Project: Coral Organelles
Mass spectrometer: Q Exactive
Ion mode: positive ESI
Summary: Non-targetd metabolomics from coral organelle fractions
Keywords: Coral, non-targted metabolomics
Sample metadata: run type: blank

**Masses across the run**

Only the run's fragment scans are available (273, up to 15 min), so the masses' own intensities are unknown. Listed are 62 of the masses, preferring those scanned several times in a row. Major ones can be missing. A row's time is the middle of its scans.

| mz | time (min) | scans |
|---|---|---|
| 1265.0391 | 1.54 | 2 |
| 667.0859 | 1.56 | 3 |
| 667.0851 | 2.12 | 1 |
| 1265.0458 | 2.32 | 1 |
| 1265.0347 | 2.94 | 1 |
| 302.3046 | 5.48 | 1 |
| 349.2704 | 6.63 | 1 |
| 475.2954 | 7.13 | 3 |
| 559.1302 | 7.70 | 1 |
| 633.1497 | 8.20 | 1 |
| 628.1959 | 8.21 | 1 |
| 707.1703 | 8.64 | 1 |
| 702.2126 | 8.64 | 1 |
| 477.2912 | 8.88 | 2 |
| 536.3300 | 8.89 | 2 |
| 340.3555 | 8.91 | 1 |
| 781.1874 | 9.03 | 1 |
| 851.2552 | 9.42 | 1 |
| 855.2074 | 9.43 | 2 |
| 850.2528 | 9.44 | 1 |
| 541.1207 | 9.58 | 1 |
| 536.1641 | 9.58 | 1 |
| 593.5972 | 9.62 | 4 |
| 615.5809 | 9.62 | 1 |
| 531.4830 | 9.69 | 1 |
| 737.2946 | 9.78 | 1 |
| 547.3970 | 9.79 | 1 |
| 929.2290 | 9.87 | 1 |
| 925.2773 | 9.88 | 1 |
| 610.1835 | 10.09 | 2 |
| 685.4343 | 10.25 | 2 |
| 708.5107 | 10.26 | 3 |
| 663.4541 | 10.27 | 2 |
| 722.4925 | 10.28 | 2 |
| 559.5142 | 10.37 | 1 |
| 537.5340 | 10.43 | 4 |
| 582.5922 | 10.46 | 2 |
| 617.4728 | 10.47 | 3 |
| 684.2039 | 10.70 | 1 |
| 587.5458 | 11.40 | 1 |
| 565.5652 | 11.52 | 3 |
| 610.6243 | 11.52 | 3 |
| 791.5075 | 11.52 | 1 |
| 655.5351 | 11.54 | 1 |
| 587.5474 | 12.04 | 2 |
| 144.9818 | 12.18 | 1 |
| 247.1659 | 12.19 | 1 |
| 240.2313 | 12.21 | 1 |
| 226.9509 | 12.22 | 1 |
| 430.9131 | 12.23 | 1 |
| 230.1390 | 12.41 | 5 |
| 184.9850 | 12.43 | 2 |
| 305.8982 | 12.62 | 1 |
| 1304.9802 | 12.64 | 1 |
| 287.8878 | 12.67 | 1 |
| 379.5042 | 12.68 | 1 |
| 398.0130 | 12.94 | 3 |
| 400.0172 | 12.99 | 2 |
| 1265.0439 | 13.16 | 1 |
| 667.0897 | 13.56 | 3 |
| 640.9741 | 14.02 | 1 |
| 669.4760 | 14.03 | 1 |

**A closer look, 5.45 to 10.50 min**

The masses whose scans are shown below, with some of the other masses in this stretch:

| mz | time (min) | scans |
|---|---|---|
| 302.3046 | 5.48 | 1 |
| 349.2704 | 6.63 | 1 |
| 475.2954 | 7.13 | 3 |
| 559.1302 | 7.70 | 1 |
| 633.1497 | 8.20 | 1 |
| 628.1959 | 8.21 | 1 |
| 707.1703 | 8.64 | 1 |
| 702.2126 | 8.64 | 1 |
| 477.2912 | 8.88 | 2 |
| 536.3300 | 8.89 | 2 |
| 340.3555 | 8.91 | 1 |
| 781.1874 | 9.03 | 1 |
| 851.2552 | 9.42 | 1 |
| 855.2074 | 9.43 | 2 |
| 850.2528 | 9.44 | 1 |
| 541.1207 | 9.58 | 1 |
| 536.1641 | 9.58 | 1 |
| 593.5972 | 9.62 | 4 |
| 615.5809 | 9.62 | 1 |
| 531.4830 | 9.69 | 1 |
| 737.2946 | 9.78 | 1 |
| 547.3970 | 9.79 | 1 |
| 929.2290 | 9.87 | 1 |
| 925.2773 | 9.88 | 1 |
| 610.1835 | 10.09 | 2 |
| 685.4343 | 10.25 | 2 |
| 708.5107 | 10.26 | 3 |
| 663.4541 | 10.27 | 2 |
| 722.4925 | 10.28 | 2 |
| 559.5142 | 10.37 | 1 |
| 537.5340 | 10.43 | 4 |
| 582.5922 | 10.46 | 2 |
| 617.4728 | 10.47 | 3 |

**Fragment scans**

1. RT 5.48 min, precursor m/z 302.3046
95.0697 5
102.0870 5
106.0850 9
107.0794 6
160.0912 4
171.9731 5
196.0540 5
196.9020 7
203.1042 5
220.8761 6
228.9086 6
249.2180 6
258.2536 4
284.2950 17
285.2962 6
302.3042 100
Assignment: The ion is C18H40NO2+. A better scan would help confirm this.

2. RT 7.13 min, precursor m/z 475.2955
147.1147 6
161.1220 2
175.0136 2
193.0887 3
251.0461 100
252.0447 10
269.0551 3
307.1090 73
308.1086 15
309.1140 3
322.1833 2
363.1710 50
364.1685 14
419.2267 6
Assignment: C28H44O4P+; most likely C28H43O4P as [M+H]+. No structure assigned. Estimated probability 0.89.
Assigned peaks: 363.1710 C20H28O4P+; 307.1090 C16H20O4P+; 251.0461 C12H12O4P+

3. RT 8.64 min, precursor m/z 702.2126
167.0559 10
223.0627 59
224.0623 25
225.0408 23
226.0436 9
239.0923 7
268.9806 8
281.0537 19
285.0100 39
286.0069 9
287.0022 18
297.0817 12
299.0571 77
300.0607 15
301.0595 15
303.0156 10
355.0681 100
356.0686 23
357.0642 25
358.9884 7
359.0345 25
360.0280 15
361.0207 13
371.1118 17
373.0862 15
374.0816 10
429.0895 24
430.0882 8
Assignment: Tentative formulas, best first: C30H35F3N3O13+, score 0.09. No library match.

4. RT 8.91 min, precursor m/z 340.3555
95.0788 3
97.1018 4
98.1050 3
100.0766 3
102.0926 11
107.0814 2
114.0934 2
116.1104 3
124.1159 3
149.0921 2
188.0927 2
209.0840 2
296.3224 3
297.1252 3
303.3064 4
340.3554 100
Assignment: No confident formula. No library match.

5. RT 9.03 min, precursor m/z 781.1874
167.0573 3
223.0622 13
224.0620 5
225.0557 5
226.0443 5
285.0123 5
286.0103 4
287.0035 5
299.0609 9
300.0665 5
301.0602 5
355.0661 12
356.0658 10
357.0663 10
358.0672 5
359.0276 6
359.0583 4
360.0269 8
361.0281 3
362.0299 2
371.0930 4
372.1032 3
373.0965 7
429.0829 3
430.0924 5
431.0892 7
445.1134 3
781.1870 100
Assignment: Reads as siloxane background ion. A better scan would help confirm this. Estimated probability 0.93.

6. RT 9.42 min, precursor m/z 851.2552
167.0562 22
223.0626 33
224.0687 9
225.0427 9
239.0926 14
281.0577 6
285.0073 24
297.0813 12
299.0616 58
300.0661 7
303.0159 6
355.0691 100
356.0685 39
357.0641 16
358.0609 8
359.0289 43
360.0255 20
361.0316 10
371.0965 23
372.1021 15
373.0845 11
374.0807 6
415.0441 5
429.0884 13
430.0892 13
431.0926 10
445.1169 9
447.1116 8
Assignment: Reads as siloxane background ion. Estimated probability 0.95.

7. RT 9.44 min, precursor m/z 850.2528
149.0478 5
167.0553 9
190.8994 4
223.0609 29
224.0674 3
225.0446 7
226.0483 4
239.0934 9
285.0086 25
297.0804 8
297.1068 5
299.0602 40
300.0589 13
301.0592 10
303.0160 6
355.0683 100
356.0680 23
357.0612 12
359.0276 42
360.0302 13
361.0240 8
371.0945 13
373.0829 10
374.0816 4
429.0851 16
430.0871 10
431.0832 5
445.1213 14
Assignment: Reads as siloxane background ion. Estimated probability 0.95.

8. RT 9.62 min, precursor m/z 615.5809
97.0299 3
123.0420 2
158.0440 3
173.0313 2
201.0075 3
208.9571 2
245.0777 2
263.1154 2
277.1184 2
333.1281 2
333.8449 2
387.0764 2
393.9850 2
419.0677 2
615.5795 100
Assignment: The ion is C38H76N2NaO2+. Another ion of the same compound would help confirm this.

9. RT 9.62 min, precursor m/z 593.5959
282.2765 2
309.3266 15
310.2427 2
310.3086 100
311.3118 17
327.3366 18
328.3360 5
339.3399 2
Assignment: Ion formula probably C38H77N2O2+. A better scan would help confirm this.

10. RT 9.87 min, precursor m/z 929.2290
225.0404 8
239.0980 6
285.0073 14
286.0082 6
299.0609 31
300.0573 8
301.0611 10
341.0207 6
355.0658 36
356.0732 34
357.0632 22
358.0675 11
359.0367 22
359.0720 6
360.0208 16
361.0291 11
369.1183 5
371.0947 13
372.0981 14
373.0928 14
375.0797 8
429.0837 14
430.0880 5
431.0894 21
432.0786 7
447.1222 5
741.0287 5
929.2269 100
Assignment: Reads as siloxane background ion. Estimated probability 0.95.

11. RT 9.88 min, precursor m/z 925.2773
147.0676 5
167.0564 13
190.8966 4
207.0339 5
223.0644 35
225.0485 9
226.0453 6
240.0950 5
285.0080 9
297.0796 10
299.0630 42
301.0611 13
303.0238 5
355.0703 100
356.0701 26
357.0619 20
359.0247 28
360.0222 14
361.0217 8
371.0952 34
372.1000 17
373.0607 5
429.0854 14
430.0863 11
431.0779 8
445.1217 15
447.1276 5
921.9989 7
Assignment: Reads as siloxane background ion. Estimated probability 0.95.

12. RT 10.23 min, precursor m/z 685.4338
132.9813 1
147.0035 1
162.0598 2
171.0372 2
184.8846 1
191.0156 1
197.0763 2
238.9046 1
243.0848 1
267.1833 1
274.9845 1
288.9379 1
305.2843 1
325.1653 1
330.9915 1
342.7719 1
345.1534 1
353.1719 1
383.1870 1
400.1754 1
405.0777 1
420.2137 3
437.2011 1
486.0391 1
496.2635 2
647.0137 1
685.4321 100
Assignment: Ion formula probably C42H63NaO4P+. Another ion of the same compound would help confirm this.

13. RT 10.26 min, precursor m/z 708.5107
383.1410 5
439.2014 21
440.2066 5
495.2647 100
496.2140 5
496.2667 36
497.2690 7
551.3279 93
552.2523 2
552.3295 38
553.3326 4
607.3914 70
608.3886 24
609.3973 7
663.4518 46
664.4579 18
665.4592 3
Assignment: Neutral losses: C2H7N to 663.4518. Tentative formulas, best first: C46H66N3O3+, score 0.15. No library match.

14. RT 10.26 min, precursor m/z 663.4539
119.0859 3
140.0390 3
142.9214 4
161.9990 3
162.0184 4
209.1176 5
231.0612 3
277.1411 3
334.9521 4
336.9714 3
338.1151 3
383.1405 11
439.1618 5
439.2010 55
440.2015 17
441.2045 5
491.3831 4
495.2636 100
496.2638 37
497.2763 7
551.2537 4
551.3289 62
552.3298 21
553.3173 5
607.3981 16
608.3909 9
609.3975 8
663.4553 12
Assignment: Ion formula probably C42H64O4P+. A better scan would help confirm this.

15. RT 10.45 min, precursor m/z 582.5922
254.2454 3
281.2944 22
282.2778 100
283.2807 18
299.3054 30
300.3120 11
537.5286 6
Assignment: Ion formula probably C36H76N3O2+.

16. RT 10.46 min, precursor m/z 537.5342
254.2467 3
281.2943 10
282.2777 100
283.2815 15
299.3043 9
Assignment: The ion is C34H69N2O2+. A better scan would help confirm this.

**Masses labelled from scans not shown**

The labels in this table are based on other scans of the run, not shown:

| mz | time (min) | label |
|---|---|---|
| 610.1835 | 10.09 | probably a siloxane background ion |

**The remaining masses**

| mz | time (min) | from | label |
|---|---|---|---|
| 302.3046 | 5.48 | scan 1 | probably C18H40NO2+ |
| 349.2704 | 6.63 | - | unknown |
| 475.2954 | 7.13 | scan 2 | probably C28H43O4P [M+H]+ |
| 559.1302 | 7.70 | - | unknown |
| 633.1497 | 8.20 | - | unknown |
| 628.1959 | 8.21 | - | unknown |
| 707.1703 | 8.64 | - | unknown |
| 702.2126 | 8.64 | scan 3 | unknown |
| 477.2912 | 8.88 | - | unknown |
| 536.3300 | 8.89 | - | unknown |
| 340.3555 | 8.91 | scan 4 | unknown |
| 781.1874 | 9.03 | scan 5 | probably a siloxane background ion |
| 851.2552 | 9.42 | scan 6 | probably a siloxane background ion |
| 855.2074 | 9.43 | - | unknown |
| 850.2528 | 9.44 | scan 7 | probably a siloxane background ion |
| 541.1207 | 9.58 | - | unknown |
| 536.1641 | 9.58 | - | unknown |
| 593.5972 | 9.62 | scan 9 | tentatively C38H77N2O2+ |
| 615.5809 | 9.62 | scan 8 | probably C38H76N2NaO2+ |
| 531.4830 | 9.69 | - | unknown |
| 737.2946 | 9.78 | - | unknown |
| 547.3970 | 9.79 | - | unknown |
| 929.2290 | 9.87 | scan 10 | probably a siloxane background ion |
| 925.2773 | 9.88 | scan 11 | probably a siloxane background ion |
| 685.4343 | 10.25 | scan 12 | tentatively C42H63NaO4P+ |
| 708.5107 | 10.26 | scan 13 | unknown |
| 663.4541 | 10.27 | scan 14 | tentatively C42H64O4P+ |
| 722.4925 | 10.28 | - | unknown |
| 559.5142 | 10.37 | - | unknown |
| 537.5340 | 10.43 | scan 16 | probably C34H69N2O2+ |
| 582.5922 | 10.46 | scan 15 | tentatively C36H76N3O2+ |
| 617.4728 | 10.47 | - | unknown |